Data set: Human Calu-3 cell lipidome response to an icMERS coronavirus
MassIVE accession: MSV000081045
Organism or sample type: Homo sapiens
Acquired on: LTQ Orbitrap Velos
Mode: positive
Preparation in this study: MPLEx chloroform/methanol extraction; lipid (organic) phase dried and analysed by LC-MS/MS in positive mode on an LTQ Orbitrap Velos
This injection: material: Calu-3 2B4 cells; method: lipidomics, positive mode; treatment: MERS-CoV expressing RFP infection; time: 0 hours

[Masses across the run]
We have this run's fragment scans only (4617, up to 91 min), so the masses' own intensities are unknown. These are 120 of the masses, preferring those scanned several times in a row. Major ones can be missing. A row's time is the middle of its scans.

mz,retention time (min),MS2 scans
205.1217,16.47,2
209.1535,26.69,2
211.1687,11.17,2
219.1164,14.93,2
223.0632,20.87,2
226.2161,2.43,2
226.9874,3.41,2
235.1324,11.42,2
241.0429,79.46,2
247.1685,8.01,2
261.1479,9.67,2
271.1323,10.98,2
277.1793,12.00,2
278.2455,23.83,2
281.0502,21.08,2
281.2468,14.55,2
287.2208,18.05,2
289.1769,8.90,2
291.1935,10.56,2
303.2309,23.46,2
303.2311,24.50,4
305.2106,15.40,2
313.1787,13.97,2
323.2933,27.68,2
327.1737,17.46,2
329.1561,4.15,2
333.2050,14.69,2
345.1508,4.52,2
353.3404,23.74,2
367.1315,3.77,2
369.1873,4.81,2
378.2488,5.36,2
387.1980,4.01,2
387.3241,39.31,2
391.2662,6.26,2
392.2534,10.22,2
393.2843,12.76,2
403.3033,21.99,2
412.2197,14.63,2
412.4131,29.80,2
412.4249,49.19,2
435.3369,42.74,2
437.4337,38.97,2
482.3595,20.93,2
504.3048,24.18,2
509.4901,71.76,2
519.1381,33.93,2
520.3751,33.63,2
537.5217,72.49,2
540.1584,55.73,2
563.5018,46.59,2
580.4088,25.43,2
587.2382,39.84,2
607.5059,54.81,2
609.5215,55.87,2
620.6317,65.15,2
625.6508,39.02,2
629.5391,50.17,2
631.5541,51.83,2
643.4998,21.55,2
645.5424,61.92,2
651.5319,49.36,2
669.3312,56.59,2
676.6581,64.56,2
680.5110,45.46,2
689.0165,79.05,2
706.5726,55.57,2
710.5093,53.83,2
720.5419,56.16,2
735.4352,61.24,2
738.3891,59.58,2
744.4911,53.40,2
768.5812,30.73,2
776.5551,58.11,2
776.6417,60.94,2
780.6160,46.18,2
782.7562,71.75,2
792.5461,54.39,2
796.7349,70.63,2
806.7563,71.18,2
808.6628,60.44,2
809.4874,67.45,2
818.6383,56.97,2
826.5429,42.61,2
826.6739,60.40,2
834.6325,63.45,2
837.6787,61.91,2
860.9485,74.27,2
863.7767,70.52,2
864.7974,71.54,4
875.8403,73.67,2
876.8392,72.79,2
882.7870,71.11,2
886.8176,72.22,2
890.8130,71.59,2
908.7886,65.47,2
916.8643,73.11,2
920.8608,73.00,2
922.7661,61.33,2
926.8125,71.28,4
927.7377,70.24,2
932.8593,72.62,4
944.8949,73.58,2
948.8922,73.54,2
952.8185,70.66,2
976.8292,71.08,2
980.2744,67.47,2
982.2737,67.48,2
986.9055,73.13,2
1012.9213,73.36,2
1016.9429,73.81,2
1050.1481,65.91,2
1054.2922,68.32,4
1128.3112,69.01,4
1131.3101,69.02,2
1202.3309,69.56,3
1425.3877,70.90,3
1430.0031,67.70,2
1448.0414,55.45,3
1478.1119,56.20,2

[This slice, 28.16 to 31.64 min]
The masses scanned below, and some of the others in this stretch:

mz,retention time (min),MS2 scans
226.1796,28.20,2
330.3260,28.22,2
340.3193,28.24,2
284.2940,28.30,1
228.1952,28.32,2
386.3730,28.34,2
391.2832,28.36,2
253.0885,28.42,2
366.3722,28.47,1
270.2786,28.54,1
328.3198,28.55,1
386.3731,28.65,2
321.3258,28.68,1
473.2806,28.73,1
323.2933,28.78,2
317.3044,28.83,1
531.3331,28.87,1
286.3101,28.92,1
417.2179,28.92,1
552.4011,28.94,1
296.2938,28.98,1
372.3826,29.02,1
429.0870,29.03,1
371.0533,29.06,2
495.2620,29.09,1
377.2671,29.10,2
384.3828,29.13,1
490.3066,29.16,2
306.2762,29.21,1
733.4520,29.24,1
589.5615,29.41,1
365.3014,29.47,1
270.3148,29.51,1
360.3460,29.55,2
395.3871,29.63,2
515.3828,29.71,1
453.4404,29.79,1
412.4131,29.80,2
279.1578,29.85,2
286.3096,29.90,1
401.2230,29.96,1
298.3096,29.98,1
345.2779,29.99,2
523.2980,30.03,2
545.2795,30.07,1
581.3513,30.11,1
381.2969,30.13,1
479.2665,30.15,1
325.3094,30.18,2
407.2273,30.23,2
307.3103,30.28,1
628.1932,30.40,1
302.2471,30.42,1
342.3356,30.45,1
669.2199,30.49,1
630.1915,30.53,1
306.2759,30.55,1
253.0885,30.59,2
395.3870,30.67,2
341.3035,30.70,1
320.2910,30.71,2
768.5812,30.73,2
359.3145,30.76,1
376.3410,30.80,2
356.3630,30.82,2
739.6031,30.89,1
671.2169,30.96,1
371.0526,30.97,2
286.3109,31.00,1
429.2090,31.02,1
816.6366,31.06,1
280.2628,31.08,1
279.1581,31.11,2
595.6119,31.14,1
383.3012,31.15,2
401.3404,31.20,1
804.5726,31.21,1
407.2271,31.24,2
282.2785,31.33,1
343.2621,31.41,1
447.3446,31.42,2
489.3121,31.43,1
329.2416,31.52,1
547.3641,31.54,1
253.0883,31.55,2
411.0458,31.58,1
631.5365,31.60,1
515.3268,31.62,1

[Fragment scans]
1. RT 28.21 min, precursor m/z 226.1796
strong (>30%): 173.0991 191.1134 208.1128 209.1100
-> Ion formula C13H24NO2+; adduct and structure open. This scan alone may not settle the call. Much of the strong signal is not assigned to this ion.

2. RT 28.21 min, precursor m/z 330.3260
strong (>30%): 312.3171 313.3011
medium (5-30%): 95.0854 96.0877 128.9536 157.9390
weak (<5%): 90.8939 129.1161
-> Precursor loses NH3 to 313.3011, H2O to 312.3171. Small ions: 95.0854 C7H11+.

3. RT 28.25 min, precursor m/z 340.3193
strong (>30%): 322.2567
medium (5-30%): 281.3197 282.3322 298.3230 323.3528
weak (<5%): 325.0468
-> Ion formula probably C21H42NO2+. Much of the strong signal is not assigned to this ion.

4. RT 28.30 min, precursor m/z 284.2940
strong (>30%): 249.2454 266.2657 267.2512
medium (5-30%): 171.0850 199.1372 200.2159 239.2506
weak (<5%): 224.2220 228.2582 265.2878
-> Ion formula probably C18H38NO+. Much of the strong signal is not assigned to this ion.

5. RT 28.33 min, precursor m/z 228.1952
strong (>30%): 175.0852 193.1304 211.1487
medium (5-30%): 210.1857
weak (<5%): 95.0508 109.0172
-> Ion formula C13H26NO2+; adduct and structure open. This scan alone may not settle the call. Much of the strong signal is not assigned to this ion.

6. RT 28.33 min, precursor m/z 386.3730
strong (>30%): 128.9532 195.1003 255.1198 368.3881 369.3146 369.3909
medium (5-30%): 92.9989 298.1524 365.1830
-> Ion formula probably C22H48N3O2+. This scan alone may not settle the call.

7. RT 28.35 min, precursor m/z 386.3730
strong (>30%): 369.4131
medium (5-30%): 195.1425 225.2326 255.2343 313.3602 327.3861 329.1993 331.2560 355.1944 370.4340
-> Ion formula probably C22H48N3O2+. This scan alone may not settle the call. Much of the strong signal is not assigned to this ion.

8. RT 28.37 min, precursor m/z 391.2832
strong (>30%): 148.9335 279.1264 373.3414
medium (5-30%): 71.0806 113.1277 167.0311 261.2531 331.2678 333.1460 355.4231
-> Ion formula probably C24H39O4+. Much of the strong signal is not assigned to this ion.

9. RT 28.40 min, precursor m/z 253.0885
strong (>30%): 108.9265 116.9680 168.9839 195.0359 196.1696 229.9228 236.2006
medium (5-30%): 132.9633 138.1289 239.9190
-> Unassigned.

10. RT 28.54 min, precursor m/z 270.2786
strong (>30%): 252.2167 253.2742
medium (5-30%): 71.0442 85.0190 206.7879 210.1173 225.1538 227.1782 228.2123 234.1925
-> Ion formula probably C17H36NO+. Much of the strong signal is not assigned to this ion.

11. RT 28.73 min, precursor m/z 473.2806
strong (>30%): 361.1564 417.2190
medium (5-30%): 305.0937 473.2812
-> Ion C28H42O4P+, likely [M+H]+ of C28H41O4P; structure open. Class: Organic phosphoric acids and derivatives.
Ranked candidates for C28H41O4P [M+H]+: CC(C)(C)c1cc2c(c(C(C)(C)C)c1)OP(=O)(O)Oc1c-2cc(C(C)(C)C)cc1C(C)(C)C (0.49); CCCc1cc2c(c(C(C)(C)C)c1)OP(=O)(O)Oc1c(cc(CCC)cc1C(C)(C)C)CC2 (0.03); not listed (0.48)
Peak formulas, by exact mass: 305.0937: C16H18O4P+; 361.1564: C20H26O4P+; 417.2190: C24H34O4P+; 473.2812: C28H42O4P+ (precursor)

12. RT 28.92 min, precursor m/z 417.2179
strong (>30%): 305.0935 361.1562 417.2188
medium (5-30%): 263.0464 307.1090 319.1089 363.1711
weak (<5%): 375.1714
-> Formula candidates: C24H34O4P+ 0.29. Precursor loses C4H8 to 361.1562.

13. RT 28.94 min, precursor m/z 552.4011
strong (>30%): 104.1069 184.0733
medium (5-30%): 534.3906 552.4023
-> [M+H]+ of LPC 20:0, C28H58NO7P (rule-based lipid annotation). The spectrum gives chain length, not branching or attachment site.
Peak formulas, by exact mass: 104.1069: C5H14NO+; 184.0733: C5H15NO4P+; 534.3906: C28H57NO6P+; 552.4023: C28H59NO7P+ (precursor)

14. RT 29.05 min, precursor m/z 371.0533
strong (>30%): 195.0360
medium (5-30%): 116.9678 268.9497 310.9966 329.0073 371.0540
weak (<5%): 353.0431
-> Reads as metal adduct ion.

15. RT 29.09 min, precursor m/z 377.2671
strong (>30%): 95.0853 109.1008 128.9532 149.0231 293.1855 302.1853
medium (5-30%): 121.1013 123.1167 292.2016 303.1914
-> Ion formula probably C23H37O4+.
Peak formulas, by exact mass: 95.0853: C7H11+; 109.1008: C8H13+; 121.1013: C9H13+; 123.1167: C9H15+; 149.0231: C8H5O3+

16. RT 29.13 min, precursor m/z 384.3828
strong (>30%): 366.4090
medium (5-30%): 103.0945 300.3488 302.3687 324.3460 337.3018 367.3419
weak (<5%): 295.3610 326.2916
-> Ion formula probably C24H50NO2+. Much of the strong signal is not assigned to this ion.

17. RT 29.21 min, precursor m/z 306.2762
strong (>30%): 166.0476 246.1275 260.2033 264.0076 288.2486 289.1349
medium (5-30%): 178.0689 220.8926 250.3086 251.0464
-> Ion formula probably C18H37NNaO+. This ion alone may not settle the call. Much of the strong signal is not assigned to this ion.

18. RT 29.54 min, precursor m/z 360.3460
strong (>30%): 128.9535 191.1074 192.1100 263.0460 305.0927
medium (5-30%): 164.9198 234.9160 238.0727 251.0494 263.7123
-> Ion formula probably C21H46NO3+. This scan alone may not settle the call.

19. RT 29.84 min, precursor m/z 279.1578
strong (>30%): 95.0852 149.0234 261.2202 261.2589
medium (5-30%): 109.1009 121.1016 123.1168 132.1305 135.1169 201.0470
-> Ion C16H23O4+, likely [M+H]+ of C16H22O4; structure open. Class: Benzene and substituted derivatives.
Ranked candidates for C16H22O4 [M+H]+: Dibutyl phthalate, CCCCOC(=O)c1ccccc1C(=O)OCCCC (0.09); Octyl hydrogen phthalate, CCCCCCCCOC(=O)c1ccccc1C(=O)O (0.03); Diisobutyl phthalate, CC(C)COC(=O)c1ccccc1C(=O)OCC(C)C (0.03); not listed (0.85)
Peak formulas, by exact mass: 95.0852: C7H11+; 109.1009: C8H13+; 121.1016: C9H13+; 123.1168: C9H15+; 135.1169: C10H15+; 149.0234: C8H5O3+

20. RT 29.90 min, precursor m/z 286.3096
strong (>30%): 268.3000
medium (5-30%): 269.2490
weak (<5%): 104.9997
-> Ion formula C18H40NO+; adduct and structure open.
Peak formulas, by exact mass: 268.3000: C18H38N+

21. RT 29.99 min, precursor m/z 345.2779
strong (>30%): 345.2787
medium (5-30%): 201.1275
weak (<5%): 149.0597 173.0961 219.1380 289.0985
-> Ion formula C23H37O2+; adduct and structure open.
Peak formulas, by exact mass: 149.0597: C9H9O2+; 173.0961: C12H13O+; 201.1275: C14H17O+; 219.1380: C14H19O2+; 345.2787: C23H37O2+ (precursor)

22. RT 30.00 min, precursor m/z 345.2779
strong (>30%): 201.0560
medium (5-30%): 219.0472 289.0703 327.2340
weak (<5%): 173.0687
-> Ion formula C23H37O2+; adduct and structure open. This scan alone may not settle the call. Much of the strong signal is not assigned to this ion.

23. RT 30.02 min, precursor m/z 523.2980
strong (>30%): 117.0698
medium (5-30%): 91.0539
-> Formula candidates: C39H39O+ 0.67; C27H43N2O8+ 0.14. The first would be C39H38O as [M+H]+. Assuming C39H39O+: peaks explained: 117.0698 C9H9+, 91.0539 C7H7+.

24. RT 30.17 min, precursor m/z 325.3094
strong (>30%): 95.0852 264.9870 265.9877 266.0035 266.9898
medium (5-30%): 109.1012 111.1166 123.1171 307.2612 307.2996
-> Ion formula probably C21H41O2+.

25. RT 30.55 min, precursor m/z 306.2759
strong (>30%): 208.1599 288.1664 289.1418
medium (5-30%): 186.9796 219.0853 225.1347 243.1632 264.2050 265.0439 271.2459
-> Ion formula probably C18H37NNaO+. This ion alone may not settle the call. Much of the strong signal is not assigned to this ion.

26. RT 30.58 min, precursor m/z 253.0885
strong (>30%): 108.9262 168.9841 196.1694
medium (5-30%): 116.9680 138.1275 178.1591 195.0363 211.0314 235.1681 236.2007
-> No confident match or formula.

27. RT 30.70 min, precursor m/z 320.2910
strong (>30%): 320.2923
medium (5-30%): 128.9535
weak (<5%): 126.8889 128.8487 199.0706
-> Ion formula probably C19H39NNaO+. This ion alone may not settle the call.

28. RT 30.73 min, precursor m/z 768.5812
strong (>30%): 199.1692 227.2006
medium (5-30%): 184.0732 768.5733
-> Likely CCCCCCCCCCCC(=O)OCCOCCOCCOCCOCCOCCOCCOCCOCCOC(=O)CCCCCCCCC or a close isomer (C40H78O12, [M+NH4]+). Class: Glycerolipids.
Peak formulas, by exact mass: 199.1692: C12H23O2+; 227.2006: C14H27O2+

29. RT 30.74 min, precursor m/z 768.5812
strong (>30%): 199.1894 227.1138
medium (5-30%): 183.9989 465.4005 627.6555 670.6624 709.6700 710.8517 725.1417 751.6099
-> Ion formula C40H82NO12+; adduct and structure open. This scan alone may not settle the call. Much of the strong signal is not assigned to this ion.

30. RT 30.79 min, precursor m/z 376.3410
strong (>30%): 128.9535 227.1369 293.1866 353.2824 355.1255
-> Ion formula probably C21H46NO4+. This scan alone may not settle the call.

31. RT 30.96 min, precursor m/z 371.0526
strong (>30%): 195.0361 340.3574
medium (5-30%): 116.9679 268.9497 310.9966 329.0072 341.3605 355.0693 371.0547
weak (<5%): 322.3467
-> Reads as metal adduct ion. This scan alone may not settle the call.

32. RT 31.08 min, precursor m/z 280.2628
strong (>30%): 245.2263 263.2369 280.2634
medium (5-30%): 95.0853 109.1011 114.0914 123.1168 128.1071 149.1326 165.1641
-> Ion C18H34NO+, likely [M+H]+ of C18H33NO; structure open. Class: Fatty Acyls.
Peak formulas, by exact mass: 95.0853: C7H11+; 109.1011: C8H13+; 114.0914: C6H12NO+; 123.1168: C9H15+; 128.1071: C7H14NO+; 149.1326: C11H17+; 165.1641: C12H21+; 245.2263: C18H29+; 263.2369: C18H31O+; 280.2634: C18H34NO+ (precursor)

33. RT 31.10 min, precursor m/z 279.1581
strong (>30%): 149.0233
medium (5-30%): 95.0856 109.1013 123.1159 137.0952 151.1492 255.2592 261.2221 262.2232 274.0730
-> Ion C16H23O4+, likely [M+H]+ of C16H22O4; structure open. Class: Benzene and substituted derivatives. This scan alone may not settle the call.
Ranked candidates for C16H22O4 [M+H]+: Dibutyl phthalate, CCCCOC(=O)c1ccccc1C(=O)OCCCC (0.18); Diisobutyl phthalate, CC(C)COC(=O)c1ccccc1C(=O)OCC(C)C (0.10); MEHP, CCCCC(CC)COC(=O)c1ccccc1C(=O)O (0.05); Octyl hydrogen phthalate, CCCCCCCCOC(=O)c1ccccc1C(=O)O (0.04); not listed (0.63)
Peak formulas, by exact mass: 95.0856: C7H11+; 109.1013: C8H13+; 123.1159: C9H15+; 137.0952: C9H13O+; 149.0233: C8H5O3+

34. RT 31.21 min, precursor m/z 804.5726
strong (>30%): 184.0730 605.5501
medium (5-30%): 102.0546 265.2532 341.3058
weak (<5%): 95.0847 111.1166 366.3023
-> Ion C43H83NO10P+, likely [M+H]+ of C43H82NO10P; structure open.
Peak formulas, by exact mass: 95.0847: C7H11+; 102.0546: C4H8NO2+; 111.1166: C8H15+; 184.0730: C5H15NO4P+; 265.2532: C18H33O+; 341.3058: C21H41O3+; 605.5501: C39H73O4+

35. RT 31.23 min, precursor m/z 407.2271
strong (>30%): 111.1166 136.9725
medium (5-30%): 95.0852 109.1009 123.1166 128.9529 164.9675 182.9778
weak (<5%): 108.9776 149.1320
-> Ion C20H39O4S2+, likely [M+H]+ of C20H38O4S2; structure open.
Ranked candidates for C20H38O4S2 [M+H]+: CCCCC(CC)COC(=O)CSSCC(=O)OCC(CC)CCCC (0.26); CC(C)CCCCCOC(=O)CSSCC(=O)OCCCCCC(C)C (0.12); octyl 2-[(2-octoxy-2-oxoethyl)disulfanyl]acetate, CCCCCCCCOC(=O)CSSCC(=O)OCCCCCCCC (0.06); not listed (0.56)
Peak formulas, by exact mass: 95.0852: C7H11+; 108.9776: C2H5OS2+; 109.1009: C8H13+; 111.1166: C8H15+; 123.1166: C9H15+; 136.9725: C3H5O2S2+; 149.1320: C11H17+; 164.9675: C4H5O3S2+; 182.9778: C4H7O4S2+

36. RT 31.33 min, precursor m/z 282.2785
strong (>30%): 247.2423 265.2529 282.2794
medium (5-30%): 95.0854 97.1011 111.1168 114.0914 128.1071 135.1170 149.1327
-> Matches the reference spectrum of FA 18:1 amide: C18H35NO, ion [M+H]+.
Peak formulas, by exact mass: 95.0854: C7H11+; 97.1011: C7H13+; 111.1168: C8H15+; 114.0914: C6H12NO+; 128.1071: C7H14NO+; 135.1170: C10H15+; 149.1327: C11H17+; 247.2423: C18H31+; 265.2529: C18H33O+; 282.2794: C18H36NO+ (precursor)

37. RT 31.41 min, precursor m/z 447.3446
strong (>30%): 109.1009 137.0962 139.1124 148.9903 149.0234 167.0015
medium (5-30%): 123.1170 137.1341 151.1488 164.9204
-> Ion formula C28H47O4+; adduct and structure open. Class: Benzene and substituted derivatives.
Ranked candidates for C28H46O4 [M+H]+: Didecyl phthalate, CCCCCCCCCCOC(=O)c1ccccc1C(=O)OCCCCCCCCCC (0.08); bis(2-propylheptyl) benzene-1,2-dicarboxylate, CCCCCC(CCC)COC(=O)c1ccccc1C(=O)OCC(CCC)CCCCC (0.05); not listed (0.87)
Peak formulas, by exact mass: 109.1009: C8H13+; 123.1170: C9H15+; 137.0962: C9H13O+; 139.1124: C9H15O+; 149.0234: C8H5O3+; 151.1488: C11H19+

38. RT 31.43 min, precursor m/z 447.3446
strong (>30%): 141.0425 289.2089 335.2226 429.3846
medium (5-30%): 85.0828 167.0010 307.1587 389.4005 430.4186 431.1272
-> Ion formula probably C28H47O4+. This scan alone may not settle the call. Much of the strong signal is not assigned to this ion.

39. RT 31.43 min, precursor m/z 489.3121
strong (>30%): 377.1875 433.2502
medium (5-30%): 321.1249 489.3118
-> Ion C29H46O4P+, likely [M+H]+ of C29H45O4P; structure open.
Ranked candidates for C29H45O4P [M+H]+: bis(2,4-ditert-butylphenyl) methyl phosphate, COP(=O)(Oc1ccc(C(C)(C)C)cc1C(C)(C)C)Oc1ccc(C(C)(C)C)cc1C(C)(C)C (0.37); not listed (0.63)
Peak formulas, by exact mass: 321.1249: C17H22O4P+; 377.1875: C21H30O4P+; 433.2502: C25H38O4P+; 489.3118: C29H46O4P+ (precursor)

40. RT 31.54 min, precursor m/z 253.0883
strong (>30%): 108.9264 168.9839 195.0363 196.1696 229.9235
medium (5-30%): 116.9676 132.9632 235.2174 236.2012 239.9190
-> No annotation.

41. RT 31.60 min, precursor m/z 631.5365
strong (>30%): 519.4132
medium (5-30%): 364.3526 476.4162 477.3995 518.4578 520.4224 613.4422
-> Reads as inorganic or metal-containing ion. This scan alone may not settle the call.

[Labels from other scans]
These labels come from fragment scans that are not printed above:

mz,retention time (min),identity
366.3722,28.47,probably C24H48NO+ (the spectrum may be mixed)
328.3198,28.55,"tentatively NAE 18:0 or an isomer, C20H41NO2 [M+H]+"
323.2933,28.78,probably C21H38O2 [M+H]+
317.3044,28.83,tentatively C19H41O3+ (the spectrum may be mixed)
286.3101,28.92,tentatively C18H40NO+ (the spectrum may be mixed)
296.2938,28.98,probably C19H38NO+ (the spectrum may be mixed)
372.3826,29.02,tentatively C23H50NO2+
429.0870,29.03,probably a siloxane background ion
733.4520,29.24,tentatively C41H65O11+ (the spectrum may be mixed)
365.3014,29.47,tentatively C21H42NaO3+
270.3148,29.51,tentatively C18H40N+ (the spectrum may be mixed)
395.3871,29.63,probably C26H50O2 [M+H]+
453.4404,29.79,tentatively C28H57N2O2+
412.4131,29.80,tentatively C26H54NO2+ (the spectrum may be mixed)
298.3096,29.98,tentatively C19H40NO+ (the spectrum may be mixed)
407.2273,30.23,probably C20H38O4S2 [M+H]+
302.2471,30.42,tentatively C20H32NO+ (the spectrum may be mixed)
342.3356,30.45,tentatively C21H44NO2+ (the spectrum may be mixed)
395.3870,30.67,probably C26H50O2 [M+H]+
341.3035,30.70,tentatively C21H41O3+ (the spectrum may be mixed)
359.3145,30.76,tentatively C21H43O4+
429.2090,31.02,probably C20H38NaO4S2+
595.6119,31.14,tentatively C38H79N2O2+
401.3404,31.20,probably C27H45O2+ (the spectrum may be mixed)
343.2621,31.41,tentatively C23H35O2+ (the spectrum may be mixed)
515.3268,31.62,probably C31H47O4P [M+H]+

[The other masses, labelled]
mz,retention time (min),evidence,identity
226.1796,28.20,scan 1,probably C13H24NO2+ (the spectrum may be mixed)
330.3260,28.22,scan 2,not assigned
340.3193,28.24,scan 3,tentatively C21H42NO2+ (the spectrum may be mixed)
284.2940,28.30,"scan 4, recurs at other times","tentatively C18H38NO+ (the spectrum may be mixed) (perhaps background, or a peak's tail)"
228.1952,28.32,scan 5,probably C13H26NO2+ (the spectrum may be mixed)
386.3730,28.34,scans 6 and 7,tentatively C22H48N3O2+
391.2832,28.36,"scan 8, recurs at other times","tentatively C24H39O4+ (the spectrum may be mixed) (perhaps background, or a peak's tail)"
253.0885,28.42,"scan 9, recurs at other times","not assigned (perhaps background, or a peak's tail)"
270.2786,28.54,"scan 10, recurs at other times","tentatively C17H36NO+ (the spectrum may be mixed) (perhaps background, or a peak's tail)"
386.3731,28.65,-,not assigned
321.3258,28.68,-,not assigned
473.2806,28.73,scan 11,probably C28H41O4P [M+H]+
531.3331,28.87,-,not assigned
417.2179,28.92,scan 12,not assigned
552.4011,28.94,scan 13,"LPC 20:0, C28H58NO7P [M+H]+"
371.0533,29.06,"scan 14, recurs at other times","probably a metal adduct ion (perhaps background, or a peak's tail)"
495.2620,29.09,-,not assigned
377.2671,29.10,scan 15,tentatively C23H37O4+
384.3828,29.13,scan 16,tentatively C24H50NO2+ (the spectrum may be mixed)
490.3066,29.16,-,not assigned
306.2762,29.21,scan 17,tentatively C18H37NNaO+ (the spectrum may be mixed)
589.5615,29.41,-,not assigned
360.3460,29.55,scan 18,tentatively C21H46NO3+
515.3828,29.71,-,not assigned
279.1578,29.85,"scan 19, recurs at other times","probably C16H22O4 [M+H]+ (perhaps background, or a peak's tail)"
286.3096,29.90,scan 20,C18H40NO+
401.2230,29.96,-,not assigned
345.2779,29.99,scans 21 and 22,C23H37O2+
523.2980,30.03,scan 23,not assigned
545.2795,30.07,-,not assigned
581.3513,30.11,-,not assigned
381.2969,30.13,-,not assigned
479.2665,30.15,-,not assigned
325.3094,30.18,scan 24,tentatively C21H41O2+
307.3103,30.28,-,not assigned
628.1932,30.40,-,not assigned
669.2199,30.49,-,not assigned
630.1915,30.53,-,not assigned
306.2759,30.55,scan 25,tentatively C18H37NNaO+ (the spectrum may be mixed)
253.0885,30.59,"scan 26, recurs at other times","not assigned (perhaps background, or a peak's tail)"
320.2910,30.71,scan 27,tentatively C19H39NNaO+
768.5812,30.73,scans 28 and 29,"likely CCCCCCCCCCCC(=O)OCCOCCOCCOCCOCCOCCOCCOCCOCCOC(=O)CCCCCCCCC or an isomer, C40H78O12 [M+NH4]+, usually a lab contaminant"
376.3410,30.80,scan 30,tentatively C21H46NO4+
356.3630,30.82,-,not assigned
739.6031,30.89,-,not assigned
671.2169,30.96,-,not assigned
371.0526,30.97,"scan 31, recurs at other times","probably a metal adduct ion (perhaps background, or a peak's tail)"
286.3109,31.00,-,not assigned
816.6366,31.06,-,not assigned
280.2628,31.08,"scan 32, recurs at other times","probably C18H33NO [M+H]+ (perhaps background, or a peak's tail)"
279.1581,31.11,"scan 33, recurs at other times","probably C16H22O4 [M+H]+ (perhaps background, or a peak's tail)"
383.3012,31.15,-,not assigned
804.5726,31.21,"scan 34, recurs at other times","probably C43H82NO10P [M+H]+ (perhaps background, or a peak's tail)"
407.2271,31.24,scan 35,probably C20H38O4S2 [M+H]+
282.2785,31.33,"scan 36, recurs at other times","putatively FA 18:1 amide, C18H35NO [M+H]+, usually a lab contaminant (perhaps background, or a peak's tail)"
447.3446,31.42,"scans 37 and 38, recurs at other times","C28H47O4+ (perhaps background, or a peak's tail)"
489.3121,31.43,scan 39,probably C29H45O4P [M+H]+
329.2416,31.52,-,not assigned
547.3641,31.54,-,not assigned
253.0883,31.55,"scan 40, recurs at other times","not assigned (perhaps background, or a peak's tail)"
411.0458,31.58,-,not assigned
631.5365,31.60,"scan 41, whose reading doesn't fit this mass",not assigned